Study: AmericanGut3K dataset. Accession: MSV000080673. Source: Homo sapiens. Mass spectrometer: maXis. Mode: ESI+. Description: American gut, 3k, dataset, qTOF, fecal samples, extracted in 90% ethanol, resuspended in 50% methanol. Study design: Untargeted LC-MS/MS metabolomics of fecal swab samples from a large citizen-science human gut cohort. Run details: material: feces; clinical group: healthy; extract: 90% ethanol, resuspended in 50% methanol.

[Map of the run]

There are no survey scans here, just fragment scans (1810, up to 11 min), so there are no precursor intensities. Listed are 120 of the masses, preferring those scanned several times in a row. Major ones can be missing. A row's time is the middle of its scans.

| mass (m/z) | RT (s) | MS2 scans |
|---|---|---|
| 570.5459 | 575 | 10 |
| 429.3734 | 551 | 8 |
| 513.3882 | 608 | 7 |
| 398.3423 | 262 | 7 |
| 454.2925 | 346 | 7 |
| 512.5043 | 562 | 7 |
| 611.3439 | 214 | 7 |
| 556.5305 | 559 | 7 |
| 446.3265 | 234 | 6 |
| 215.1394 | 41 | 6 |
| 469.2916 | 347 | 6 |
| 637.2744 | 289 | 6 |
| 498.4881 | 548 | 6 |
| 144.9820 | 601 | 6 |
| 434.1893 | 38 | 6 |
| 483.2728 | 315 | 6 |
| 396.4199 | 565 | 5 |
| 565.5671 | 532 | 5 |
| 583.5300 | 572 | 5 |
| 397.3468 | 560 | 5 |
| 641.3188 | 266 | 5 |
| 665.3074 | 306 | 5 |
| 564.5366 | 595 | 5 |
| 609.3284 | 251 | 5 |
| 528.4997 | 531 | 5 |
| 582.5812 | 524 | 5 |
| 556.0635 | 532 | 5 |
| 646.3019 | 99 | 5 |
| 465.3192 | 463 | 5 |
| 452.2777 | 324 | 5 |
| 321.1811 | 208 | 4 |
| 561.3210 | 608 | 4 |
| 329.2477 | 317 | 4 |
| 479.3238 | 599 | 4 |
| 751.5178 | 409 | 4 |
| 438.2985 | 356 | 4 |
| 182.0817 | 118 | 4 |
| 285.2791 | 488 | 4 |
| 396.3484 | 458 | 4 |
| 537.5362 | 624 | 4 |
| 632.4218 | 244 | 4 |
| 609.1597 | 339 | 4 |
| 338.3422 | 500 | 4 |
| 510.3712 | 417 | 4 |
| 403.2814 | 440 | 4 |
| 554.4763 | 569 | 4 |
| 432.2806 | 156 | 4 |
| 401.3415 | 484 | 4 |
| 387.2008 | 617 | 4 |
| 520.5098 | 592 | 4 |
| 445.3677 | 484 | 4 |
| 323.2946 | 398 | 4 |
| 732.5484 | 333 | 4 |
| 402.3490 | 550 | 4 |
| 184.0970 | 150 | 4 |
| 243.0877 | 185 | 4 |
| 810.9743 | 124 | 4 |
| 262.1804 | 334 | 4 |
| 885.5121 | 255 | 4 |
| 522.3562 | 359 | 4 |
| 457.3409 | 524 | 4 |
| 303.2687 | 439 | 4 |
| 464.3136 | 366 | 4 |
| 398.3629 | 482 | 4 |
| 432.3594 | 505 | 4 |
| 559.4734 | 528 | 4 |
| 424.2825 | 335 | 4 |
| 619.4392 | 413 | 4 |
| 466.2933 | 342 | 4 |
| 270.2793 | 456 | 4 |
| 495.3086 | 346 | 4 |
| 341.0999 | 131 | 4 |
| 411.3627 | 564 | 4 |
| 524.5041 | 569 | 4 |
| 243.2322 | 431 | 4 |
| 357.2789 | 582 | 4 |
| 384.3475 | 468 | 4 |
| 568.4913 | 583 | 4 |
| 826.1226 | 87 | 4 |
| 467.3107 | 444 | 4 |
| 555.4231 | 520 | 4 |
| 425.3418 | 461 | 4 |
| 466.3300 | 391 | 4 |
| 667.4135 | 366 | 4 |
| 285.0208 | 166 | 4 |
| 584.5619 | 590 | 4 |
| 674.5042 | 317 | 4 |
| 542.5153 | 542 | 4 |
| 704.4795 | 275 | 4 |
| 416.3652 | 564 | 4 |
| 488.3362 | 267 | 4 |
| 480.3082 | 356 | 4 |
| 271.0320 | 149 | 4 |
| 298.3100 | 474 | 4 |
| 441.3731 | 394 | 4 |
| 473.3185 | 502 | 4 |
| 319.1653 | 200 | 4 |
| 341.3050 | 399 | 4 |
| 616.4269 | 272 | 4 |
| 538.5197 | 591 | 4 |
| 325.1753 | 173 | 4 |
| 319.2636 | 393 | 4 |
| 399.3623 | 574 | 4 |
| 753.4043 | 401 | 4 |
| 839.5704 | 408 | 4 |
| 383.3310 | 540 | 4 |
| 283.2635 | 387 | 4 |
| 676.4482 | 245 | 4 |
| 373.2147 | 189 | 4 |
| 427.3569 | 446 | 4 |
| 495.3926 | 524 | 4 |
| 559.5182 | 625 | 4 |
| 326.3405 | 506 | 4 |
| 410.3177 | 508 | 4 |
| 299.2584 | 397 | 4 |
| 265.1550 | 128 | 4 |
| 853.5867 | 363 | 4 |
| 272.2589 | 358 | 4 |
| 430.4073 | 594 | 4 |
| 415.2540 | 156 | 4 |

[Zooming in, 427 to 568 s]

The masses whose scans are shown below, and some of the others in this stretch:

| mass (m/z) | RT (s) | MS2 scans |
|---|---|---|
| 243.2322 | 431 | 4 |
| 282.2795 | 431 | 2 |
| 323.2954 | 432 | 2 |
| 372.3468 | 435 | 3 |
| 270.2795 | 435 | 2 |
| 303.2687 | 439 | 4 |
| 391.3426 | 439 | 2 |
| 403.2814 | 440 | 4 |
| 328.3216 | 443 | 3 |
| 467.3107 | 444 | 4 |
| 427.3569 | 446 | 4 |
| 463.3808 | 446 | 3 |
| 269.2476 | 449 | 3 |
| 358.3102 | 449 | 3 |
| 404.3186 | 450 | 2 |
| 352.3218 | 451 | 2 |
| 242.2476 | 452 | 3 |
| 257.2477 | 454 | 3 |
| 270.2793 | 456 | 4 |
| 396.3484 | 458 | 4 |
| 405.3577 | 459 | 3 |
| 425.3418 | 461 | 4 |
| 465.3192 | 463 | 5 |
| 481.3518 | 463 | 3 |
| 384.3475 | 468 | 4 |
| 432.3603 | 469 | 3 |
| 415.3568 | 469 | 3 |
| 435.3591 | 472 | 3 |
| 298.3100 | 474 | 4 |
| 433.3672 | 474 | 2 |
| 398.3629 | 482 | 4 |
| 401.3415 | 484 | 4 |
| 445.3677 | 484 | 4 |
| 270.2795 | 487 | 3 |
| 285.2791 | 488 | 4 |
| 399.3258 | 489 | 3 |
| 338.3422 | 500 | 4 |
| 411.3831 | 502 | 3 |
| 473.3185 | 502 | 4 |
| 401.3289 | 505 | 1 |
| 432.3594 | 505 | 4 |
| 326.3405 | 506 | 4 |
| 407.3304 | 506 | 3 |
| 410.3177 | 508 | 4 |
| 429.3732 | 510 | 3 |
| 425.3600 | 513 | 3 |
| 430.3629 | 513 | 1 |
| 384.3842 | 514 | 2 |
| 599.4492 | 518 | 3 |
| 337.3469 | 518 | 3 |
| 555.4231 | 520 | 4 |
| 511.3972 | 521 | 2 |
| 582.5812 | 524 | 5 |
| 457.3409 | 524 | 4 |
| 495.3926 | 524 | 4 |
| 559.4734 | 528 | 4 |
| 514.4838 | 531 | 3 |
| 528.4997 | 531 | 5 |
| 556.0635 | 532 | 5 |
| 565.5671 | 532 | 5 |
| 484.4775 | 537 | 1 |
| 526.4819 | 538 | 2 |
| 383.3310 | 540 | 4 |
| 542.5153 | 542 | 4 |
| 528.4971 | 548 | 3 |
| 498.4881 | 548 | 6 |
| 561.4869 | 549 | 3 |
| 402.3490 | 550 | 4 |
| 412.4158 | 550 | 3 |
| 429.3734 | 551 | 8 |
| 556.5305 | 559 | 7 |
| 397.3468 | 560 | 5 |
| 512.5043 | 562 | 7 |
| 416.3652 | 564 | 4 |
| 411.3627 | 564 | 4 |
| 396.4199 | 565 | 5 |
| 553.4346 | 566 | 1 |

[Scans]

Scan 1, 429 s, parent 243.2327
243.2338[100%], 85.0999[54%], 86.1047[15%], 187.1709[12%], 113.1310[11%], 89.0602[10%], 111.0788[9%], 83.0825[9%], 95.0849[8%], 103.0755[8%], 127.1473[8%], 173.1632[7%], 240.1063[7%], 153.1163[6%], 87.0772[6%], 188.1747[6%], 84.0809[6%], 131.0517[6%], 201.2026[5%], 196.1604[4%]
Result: Neutral losses: C4H8 to 187.1709. Fragments with one fitting formula: 127.1473 C9H19+, 103.0755 C5H11O2+, 89.0602 C4H9O2+. Often a marker: 89.0602 (polyethylene glycol unit); isomers are possible. No confident formula. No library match.

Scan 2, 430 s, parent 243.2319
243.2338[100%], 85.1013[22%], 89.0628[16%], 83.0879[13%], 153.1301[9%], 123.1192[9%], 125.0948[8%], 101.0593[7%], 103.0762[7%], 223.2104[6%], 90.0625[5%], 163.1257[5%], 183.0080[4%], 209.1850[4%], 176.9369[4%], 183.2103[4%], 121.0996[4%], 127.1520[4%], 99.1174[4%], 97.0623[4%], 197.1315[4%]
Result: Ion C15H31O2+, likely [M+H]+ of C15H30O2; structure open.

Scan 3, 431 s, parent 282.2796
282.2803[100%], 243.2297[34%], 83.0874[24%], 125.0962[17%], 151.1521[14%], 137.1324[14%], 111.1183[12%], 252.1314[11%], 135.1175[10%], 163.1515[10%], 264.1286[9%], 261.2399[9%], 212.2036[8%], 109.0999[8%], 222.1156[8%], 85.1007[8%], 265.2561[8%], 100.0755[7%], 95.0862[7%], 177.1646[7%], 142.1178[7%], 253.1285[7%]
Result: Ion formula probably C18H36NO+.

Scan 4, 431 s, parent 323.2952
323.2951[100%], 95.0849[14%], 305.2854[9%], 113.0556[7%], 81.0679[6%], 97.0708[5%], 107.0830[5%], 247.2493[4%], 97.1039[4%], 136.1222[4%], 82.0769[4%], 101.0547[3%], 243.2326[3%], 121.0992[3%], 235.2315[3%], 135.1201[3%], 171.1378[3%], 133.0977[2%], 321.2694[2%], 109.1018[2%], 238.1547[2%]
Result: A weak lead: FA 21:2, C21H38O2, [M+H]+.

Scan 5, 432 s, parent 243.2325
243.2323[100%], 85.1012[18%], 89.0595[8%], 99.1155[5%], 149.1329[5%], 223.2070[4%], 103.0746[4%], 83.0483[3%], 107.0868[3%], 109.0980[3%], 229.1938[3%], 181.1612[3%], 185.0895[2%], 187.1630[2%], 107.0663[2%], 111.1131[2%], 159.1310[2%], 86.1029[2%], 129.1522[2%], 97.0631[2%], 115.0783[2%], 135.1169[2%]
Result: Ion C15H31O2+, likely [M+H]+ of C15H30O2; structure open.

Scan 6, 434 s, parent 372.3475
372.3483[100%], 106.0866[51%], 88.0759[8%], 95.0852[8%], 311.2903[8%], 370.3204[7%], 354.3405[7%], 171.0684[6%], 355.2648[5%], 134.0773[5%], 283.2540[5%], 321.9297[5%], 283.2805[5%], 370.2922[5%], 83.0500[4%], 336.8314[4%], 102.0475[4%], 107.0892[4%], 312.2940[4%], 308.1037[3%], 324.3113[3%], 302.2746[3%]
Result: [M+H]+ of C22H45NO3; a weak lead is N,N-bis(2-hydroxyethyl)octadecanamide, CCCCCCCCCCCCCCCCCC(=O)N(CCO)CCO or something close to it. Confidence 0.59.
Peak formulas, by exact mass:
83.0500 = C5H7O+
88.0759 = C4H10NO+
95.0852 = C7H11+
106.0866 = C4H12NO2+
372.3483 = precursor

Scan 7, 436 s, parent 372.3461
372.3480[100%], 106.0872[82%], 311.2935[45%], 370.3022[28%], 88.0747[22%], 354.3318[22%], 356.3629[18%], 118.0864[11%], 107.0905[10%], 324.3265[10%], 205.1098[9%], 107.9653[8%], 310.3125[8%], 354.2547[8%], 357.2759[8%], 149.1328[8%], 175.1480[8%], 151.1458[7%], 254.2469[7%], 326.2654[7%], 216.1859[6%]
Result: Ion formula C22H46NO3+; adduct and structure open.

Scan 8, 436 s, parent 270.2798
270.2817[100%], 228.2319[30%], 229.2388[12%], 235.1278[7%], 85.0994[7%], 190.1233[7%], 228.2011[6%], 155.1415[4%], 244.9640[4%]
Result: Neutral losses: C3H6 to 228.2319. Tentative formulas, best first: C17H36NO+, score 0.37. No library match.

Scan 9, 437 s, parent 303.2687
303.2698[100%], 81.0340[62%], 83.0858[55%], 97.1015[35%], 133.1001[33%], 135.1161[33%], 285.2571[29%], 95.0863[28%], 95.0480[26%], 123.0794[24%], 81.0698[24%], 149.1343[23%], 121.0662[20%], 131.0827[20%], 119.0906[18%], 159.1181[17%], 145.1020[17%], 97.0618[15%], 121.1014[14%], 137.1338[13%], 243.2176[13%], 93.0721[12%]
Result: Ion formula probably C21H35O+. Confidence 0.77.
Peak formulas, by exact mass:
81.0340 = C5H5O+
81.0698 = C6H9+
83.0858 = C6H11+
95.0480 = C6H7O+
95.0863 = C7H11+
97.1015 = C7H13+
121.1014 = C9H13+
123.0794 = C8H11O+
133.1001 = C10H13+
135.1161 = C10H15+
285.2571 = C21H33+ (loss of H2O)
303.2698 = precursor

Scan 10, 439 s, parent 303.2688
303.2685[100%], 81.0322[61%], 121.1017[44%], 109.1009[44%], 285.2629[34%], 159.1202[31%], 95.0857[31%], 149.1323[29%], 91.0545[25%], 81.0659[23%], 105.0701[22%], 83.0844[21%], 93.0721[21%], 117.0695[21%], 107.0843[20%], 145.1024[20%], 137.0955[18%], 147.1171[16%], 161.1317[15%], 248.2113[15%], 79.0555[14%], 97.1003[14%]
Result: Ion formula C21H35O+; adduct and structure open. Confidence 0.99.
Peak formulas, by exact mass:
83.0844 = C6H11+
91.0545 = C7H7+
95.0857 = C7H11+
97.1003 = C7H13+
105.0701 = C8H9+
107.0843 = C8H11+
109.1009 = C8H13+
117.0695 = C9H9+
121.1017 = C9H13+
137.0955 = C9H13O+
147.1171 = C11H15+
149.1323 = C11H17+
161.1317 = C12H17+
248.2113 = C17H28O+•
303.2685 = precursor

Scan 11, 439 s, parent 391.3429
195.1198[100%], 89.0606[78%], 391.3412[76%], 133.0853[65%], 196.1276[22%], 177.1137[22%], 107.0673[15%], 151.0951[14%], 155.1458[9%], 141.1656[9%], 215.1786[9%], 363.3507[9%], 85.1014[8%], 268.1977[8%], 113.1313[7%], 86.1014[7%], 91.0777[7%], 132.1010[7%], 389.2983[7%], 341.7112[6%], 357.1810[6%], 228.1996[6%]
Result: Ion formula probably C22H47O5+. This scan alone may not settle the call.

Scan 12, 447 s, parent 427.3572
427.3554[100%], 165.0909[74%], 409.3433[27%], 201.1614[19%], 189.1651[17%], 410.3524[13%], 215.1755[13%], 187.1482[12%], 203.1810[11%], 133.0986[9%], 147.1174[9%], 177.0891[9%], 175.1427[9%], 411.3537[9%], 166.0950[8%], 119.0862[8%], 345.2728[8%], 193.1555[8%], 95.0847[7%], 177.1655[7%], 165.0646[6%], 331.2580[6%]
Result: Ion formula C29H47O2+; adduct and structure open. Confidence 0.98.
Peak formulas, by exact mass:
95.0847 = C7H11+
119.0862 = C9H11+
147.1174 = C11H15+
165.0909 = C10H13O2+
187.1482 = C14H19+
409.3433 = C29H45O+ (loss of H2O)
410.3524 = C29H46O+•
427.3554 = precursor

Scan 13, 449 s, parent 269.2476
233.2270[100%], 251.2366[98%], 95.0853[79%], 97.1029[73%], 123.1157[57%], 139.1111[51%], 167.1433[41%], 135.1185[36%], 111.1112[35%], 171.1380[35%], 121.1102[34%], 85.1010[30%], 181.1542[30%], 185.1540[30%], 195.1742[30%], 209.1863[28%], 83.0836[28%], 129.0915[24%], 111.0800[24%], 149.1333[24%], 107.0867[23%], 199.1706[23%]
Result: Ion formula C17H33O2+; adduct and structure open. Confidence 0.99.
Peak formulas, by exact mass:
85.1010 = C6H13+
95.0853 = C7H11+
111.0800 = C7H11O+
123.1157 = C9H15+
129.0915 = C7H13O2+
139.1111 = C9H15O+
167.1433 = C11H19O+
171.1380 = C10H19O2+ (loss of C7H14)
185.1540 = C11H21O2+ (loss of C6H12)
195.1742 = C13H23O+ (loss of C4H10O)
233.2270 = C17H29+ (loss of 2 H2O)
251.2366 = C17H31O+ (loss of H2O)

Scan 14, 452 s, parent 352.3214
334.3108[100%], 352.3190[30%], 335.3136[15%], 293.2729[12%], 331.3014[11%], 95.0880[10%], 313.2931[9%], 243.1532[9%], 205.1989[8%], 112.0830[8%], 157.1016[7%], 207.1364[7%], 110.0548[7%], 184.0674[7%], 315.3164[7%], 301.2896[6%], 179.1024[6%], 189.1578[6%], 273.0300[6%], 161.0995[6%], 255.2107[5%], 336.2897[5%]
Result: Ion formula C22H42NO2+; adduct and structure open. Confidence 0.92.
Peak formulas, by exact mass:
157.1016 = C12H13+
334.3108 = C22H40NO+ (loss of H2O)
336.2897 = C21H38NO2+ (loss of CH4)
352.3190 = precursor

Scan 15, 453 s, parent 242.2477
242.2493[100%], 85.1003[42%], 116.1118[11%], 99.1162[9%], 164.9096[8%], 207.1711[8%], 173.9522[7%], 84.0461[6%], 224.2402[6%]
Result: Ion formula C15H32NO+; adduct and structure open. Confidence 0.97.
Peak formulas, by exact mass:
85.1003 = C6H13+
99.1162 = C7H15+
242.2493 = precursor

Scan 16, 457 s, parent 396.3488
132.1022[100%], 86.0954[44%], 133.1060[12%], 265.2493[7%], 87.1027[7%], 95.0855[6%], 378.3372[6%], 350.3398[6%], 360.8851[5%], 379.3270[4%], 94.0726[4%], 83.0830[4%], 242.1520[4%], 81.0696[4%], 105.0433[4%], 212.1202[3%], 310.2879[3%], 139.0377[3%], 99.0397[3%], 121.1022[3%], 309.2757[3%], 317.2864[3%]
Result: Tentative: FA 18:1 amide of leucine (C24H45NO3, [M+H]+).
Peak formulas, by exact mass:
81.0696 = C6H9+
86.0954 = C5H12N+
95.0855 = C7H11+
132.1022 = C6H14NO2+
350.3398 = C23H44NO+ (loss of CH2O2)

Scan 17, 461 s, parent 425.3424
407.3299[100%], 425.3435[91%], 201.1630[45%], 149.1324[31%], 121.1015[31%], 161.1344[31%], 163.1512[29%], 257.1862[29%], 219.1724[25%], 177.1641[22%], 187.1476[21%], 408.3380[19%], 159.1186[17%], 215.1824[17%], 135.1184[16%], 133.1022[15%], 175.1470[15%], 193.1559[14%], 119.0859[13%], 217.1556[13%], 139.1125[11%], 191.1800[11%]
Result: Ion formula C29H45O2+; adduct and structure open. Confidence 1.00.
Peak formulas, by exact mass:
119.0859 = C9H11+
121.1015 = C9H13+
149.1324 = C11H17+
175.1470 = C13H19+
177.1641 = C13H21+
187.1476 = C14H19+
191.1800 = C14H23+
201.1630 = C15H21+
407.3299 = C29H43O+ (loss of H2O)
408.3380 = C29H44O+•
425.3435 = precursor

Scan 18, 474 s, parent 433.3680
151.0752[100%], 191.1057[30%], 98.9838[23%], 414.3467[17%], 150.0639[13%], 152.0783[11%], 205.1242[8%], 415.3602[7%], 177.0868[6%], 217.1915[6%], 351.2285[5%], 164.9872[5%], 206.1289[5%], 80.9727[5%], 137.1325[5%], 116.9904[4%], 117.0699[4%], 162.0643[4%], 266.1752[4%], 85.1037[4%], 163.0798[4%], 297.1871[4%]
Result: Ion formula C28H49O3+; adduct and structure open. Confidence 0.90.
Peak formulas, by exact mass:
117.0699 = C9H9+
137.1325 = C10H17+
151.0752 = C9H11O2+
191.1057 = C12H15O2+
414.3467 = C28H46O2+•
Possible structures for C28H48O3 [M+H]+ (probability):
13'-Hydroxy-gamma-tocopherol, Cc1c(O)cc2c(c1C)OC(C)(CCCC(C)CCCC(C)CCCC(C)CO)CC2 0.10
other 0.90

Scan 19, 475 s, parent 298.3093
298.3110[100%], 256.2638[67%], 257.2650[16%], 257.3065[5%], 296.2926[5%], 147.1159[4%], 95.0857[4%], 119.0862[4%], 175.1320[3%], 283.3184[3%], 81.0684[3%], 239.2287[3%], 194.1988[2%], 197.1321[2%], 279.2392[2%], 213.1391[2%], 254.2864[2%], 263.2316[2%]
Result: Ion C19H40NO+, likely [M+H]+ of C19H39NO; structure open. Confidence 0.94. Likely class: Fatty Acyls.
Peak formulas, by exact mass:
95.0857 = C7H11+
256.2638 = C16H34NO+ (loss of C3H6)
298.3110 = precursor

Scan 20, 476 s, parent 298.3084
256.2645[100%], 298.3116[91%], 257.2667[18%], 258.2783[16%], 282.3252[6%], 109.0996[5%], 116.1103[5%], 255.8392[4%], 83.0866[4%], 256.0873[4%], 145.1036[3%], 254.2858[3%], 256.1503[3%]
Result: Ion C19H40NO+, likely [M+H]+ of C19H39NO; structure open. Confidence 0.97. Likely class: Fatty Acyls.
Peak formulas, by exact mass:
256.2645 = C16H34NO+ (loss of C3H6)
258.2783 = C16H36NO+ (loss of C3H4)
298.3116 = precursor

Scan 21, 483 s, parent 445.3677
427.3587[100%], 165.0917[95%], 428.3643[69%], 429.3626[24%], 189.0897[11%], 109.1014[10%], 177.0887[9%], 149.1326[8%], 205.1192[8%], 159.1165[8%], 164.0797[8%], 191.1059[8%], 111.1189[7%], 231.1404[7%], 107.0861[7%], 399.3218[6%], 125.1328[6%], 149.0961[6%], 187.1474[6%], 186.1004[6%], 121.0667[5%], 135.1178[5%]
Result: Ion formula C29H49O3+; adduct and structure open. Confidence 1.00. Likely class: Prenol lipids.
Peak formulas, by exact mass:
107.0861 = C8H11+
109.1014 = C8H13+
125.1328 = C9H17+
149.0961 = C10H13O+
149.1326 = C11H17+
159.1165 = C12H15+
165.0917 = C10H13O2+
187.1474 = C14H19+
189.0897 = C12H13O2+
191.1059 = C12H15O2+
427.3587 = C29H47O2+ (loss of H2O)
428.3643 = C29H48O2+•

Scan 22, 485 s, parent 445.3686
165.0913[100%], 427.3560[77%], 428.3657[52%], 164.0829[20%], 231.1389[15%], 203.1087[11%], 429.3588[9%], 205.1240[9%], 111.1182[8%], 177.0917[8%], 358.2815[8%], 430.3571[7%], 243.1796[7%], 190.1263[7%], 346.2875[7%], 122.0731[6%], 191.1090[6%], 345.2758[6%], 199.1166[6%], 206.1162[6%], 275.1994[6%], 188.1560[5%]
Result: Ion formula C29H49O3+; adduct and structure open. Confidence 1.00.
Peak formulas, by exact mass:
164.0829 = C10H12O2+•
165.0913 = C10H13O2+
177.0917 = C11H13O2+
231.1389 = C15H19O2+
275.1994 = C18H27O2+
345.2758 = C23H37O2+
427.3560 = C29H47O2+ (loss of H2O)
428.3657 = C29H48O2+•

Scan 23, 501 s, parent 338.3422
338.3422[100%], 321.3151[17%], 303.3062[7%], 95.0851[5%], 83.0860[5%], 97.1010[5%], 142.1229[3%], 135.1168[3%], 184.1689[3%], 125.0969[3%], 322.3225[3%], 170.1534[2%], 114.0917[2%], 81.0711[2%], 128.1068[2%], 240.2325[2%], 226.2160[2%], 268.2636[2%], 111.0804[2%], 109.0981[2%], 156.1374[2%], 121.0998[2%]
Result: Lipid FA 22:1 amide (C22H43NO, [M+H]+), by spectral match.
Peak formulas, by exact mass:
83.0860 = C6H11+
95.0851 = C7H11+
97.1010 = C7H13+
111.0804 = C7H11O+
114.0917 = C6H12NO+
128.1068 = C7H14NO+
135.1168 = C10H15+
142.1229 = C8H16NO+
156.1374 = C9H18NO+
170.1534 = C10H20NO+
184.1689 = C11H22NO+
226.2160 = C14H28NO+
240.2325 = C15H30NO+ (loss of C7H14)
268.2636 = C17H34NO+ (loss of C5H10)
321.3151 = C22H41O+ (loss of NH3)
338.3422 = precursor

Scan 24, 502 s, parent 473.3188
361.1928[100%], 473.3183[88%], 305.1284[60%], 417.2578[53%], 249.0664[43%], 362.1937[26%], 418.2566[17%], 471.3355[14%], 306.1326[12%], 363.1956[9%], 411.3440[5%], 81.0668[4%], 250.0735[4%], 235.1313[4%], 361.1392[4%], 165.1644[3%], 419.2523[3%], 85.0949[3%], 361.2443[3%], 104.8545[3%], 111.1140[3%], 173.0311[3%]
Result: Ion C29H46O3P+, likely [M+H]+ of C29H45O3P; structure open. Confidence 0.92.
Peak formulas, by exact mass:
249.0664 = C13H14O3P+
305.1284 = C17H22O3P+
361.1928 = C21H30O3P+
473.3183 = precursor
Possible structures for C29H45O3P [M+H]+ (probability):
CC(C)(C)c1ccc(OP(C)(=O)Oc2ccc(C(C)(C)C)cc2C(C)(C)C)c(C(C)(C)C)c1 0.25
bis(2,4-ditert-butylphenyl) methyl phosphite, COP(Oc1ccc(C(C)(C)C)cc1C(C)(C)C)Oc1ccc(C(C)(C)C)cc1C(C)(C)C 0.14
Cc1cc(C(C)(C)C)c(OP(O)Oc2ccc(C(C)(C)C)cc2C(C)(C)C)c(C(C)(C)C)c1 0.11
other 0.50

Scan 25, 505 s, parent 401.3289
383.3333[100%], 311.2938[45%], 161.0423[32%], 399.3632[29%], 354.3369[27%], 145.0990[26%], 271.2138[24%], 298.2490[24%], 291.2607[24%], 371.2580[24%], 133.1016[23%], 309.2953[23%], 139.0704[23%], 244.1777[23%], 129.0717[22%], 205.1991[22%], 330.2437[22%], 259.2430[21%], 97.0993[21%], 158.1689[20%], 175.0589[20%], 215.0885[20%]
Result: Fragments with one fitting formula: 133.1016 C10H13+. No confident formula. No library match.

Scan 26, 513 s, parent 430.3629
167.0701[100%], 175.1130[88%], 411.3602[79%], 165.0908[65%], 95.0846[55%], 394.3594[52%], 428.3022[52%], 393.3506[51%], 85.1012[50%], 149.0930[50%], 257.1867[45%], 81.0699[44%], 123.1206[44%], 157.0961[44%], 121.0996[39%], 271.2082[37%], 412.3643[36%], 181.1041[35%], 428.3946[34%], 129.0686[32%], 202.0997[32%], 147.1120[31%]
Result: Fragments with one fitting formula: 147.1120 C6H15N2O2+, 95.0846 C7H11+, 85.1012 C6H13+, 81.0699 C6H9+. No confident formula. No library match.

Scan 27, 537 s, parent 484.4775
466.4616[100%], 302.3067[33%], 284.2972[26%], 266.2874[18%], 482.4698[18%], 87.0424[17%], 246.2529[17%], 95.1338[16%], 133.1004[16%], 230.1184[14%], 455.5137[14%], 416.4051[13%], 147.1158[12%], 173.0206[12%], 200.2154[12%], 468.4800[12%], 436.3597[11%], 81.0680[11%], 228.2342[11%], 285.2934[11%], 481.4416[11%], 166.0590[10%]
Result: Fragments with one fitting formula: 147.1158 C11H15+, 133.1004 C10H13+. No confident formula. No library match.

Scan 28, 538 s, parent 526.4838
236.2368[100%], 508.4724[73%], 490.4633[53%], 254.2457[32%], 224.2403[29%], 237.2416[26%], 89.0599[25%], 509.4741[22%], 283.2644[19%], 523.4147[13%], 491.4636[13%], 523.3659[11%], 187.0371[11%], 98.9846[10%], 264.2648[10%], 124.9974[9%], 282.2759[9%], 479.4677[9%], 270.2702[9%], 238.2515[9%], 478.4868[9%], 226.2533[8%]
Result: Ion formula C32H64NO4+; adduct and structure open. Confidence 0.99. Likely class: Sphingolipids.
Peak formulas, by exact mass:
226.2533 = C15H32N+
236.2368 = C16H30N+
238.2515 = C16H32N+
254.2457 = C16H32NO+
283.2644 = C18H35O2+
490.4633 = C32H60NO2+ (loss of 2 H2O)
508.4724 = C32H62NO3+ (loss of H2O)

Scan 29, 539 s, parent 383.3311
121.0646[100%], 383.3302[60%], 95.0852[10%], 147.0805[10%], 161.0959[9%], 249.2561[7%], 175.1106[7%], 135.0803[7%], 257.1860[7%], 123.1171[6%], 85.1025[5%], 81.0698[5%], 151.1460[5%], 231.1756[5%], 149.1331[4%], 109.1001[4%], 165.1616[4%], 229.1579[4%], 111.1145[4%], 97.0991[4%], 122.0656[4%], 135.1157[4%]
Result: Ion formula C27H43O+; adduct and structure open. Confidence 0.93.
Peak formulas, by exact mass:
81.0698 = C6H9+
95.0852 = C7H11+
109.1001 = C8H13+
121.0646 = C8H9O+
123.1171 = C9H15+
135.0803 = C9H11O+
147.0805 = C10H11O+
149.1331 = C11H17+
161.0959 = C11H13O+
175.1106 = C12H15O+
249.2561 = C18H33+
383.3302 = precursor

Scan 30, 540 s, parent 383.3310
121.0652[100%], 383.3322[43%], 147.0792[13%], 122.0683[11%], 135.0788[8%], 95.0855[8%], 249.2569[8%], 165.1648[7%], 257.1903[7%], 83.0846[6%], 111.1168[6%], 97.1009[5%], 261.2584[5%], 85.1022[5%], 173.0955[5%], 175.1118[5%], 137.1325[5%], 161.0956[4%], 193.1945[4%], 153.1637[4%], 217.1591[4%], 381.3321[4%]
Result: Ion formula C27H43O+; adduct and structure open. Confidence 0.93.
Peak formulas, by exact mass:
83.0846 = C6H11+
95.0855 = C7H11+
97.1009 = C7H13+
111.1168 = C8H15+
121.0652 = C8H9O+
137.1325 = C10H17+
147.0792 = C10H11O+
153.1637 = C11H21+
161.0956 = C11H13O+
173.0955 = C12H13O+
175.1118 = C12H15O+
193.1945 = C14H25+
249.2569 = C18H33+
257.1903 = C18H25O+
261.2584 = C19H33+
383.3322 = precursor

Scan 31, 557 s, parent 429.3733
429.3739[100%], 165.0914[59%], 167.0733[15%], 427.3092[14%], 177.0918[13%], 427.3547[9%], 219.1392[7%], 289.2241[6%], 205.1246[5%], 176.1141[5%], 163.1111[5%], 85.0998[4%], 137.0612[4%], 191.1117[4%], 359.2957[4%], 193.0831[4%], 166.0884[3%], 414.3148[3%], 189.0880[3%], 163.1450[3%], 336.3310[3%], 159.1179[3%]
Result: Ion formula C29H49O2+; adduct and structure open. Confidence 0.97.
Peak formulas, by exact mass:
163.1111 = C11H15O+
165.0914 = C10H13O2+
177.0918 = C11H13O2+
359.2957 = C24H39O2+ (loss of C5H10)
429.3739 = precursor

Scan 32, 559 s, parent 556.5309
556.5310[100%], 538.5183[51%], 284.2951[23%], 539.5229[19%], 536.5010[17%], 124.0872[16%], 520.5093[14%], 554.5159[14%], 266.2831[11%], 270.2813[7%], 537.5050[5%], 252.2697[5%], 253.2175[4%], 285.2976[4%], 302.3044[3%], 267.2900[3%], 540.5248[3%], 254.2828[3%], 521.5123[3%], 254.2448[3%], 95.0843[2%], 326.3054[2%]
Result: Ion C34H70NO4+, likely [M+H]+ of C34H69NO4; structure open. Confidence 0.99. Likely class: Sphingolipids.
Peak formulas, by exact mass:
95.0843 = C7H11+
254.2828 = C17H36N+
266.2831 = C18H36N+
284.2951 = C18H38NO+
302.3044 = C18H40NO2+
520.5093 = C34H66NO2+ (loss of 2 H2O)
538.5183 = C34H68NO3+ (loss of H2O)
556.5310 = precursor

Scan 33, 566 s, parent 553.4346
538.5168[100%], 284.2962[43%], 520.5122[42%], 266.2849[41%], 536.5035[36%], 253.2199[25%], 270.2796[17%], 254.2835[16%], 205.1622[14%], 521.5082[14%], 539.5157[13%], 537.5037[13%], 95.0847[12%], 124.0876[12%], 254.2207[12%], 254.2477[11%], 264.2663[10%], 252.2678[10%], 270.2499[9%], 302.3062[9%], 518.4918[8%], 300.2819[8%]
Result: Fragments with one fitting formula: 95.0847 C7H11+. No confident formula. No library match.

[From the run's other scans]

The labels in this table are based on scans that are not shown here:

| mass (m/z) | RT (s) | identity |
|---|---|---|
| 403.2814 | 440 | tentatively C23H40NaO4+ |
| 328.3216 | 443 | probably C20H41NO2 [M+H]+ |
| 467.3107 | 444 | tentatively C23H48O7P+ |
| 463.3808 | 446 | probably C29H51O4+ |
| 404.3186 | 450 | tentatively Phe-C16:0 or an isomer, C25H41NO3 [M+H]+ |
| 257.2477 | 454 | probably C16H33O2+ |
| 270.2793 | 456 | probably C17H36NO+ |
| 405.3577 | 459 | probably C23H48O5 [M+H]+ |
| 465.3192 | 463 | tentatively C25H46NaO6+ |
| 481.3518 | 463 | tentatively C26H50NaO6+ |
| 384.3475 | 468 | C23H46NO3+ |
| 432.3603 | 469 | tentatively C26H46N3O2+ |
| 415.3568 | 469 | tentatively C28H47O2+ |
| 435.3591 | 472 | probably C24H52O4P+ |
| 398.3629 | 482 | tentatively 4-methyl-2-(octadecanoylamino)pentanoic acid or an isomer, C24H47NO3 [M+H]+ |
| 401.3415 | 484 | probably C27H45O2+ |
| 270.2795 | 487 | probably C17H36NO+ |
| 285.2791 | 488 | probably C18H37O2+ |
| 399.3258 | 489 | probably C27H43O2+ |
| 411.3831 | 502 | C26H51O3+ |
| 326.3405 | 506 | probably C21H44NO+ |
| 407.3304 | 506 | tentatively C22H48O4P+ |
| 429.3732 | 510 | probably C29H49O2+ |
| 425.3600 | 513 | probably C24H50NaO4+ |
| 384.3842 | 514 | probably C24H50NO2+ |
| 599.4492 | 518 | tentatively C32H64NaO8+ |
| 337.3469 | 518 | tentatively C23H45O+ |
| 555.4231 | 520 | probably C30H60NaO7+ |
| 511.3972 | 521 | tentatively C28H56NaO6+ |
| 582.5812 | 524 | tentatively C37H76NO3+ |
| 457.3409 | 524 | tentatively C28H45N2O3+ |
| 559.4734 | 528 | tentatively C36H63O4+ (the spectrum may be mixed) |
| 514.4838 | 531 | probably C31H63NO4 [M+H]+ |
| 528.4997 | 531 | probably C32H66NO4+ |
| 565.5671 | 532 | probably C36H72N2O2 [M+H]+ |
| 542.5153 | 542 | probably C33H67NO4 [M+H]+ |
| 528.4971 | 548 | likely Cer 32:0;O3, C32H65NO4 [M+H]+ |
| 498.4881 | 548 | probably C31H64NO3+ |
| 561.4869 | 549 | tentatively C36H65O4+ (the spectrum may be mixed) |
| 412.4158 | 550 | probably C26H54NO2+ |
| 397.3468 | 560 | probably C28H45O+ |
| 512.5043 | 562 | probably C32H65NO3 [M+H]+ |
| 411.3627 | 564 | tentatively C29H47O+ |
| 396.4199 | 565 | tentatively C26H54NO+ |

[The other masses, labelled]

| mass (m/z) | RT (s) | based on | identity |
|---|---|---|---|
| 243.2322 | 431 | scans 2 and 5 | probably C15H30O2 [M+H]+ |
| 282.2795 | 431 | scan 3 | tentatively C18H36NO+ |
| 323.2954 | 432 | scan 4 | tentatively FA 21:2, C21H38O2 [M+H]+ |
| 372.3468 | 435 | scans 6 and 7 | tentatively N,N-bis(2-hydroxyethyl)octadecanamide or an isomer, C22H45NO3 [M+H]+, usually a lab contaminant |
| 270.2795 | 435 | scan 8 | no label |
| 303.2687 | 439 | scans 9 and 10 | tentatively C21H35O+ |
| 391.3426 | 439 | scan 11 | tentatively C22H47O5+ |
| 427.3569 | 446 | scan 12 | C29H47O2+ |
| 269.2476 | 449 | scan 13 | C17H33O2+ |
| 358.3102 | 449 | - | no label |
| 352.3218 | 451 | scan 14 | C22H42NO2+ |
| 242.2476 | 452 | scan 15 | C15H32NO+ |
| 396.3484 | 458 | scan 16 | tentatively FA 18:1 amide of leucine or an isomer, C24H45NO3 [M+H]+ |
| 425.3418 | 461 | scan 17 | C29H45O2+ |
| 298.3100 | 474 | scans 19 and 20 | probably C19H39NO [M+H]+ |
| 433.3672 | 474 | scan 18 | C28H49O3+ |
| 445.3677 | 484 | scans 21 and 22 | C29H49O3+ |
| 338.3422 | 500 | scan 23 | putatively FA 22:1 amide, C22H43NO [M+H]+, usually a lab contaminant |
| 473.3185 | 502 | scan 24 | probably C29H45O3P [M+H]+ |
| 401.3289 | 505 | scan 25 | no label |
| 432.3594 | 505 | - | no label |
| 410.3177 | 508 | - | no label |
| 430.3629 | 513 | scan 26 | no label |
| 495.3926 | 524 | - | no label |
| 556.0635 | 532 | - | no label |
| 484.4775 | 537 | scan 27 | no label |
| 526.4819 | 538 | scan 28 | C32H64NO4+ |
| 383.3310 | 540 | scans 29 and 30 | C27H43O+ |
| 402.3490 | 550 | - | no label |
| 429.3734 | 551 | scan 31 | C29H49O2+ |
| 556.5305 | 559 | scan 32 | probably C34H69NO4 [M+H]+ |
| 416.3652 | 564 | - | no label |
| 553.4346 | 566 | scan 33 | no label |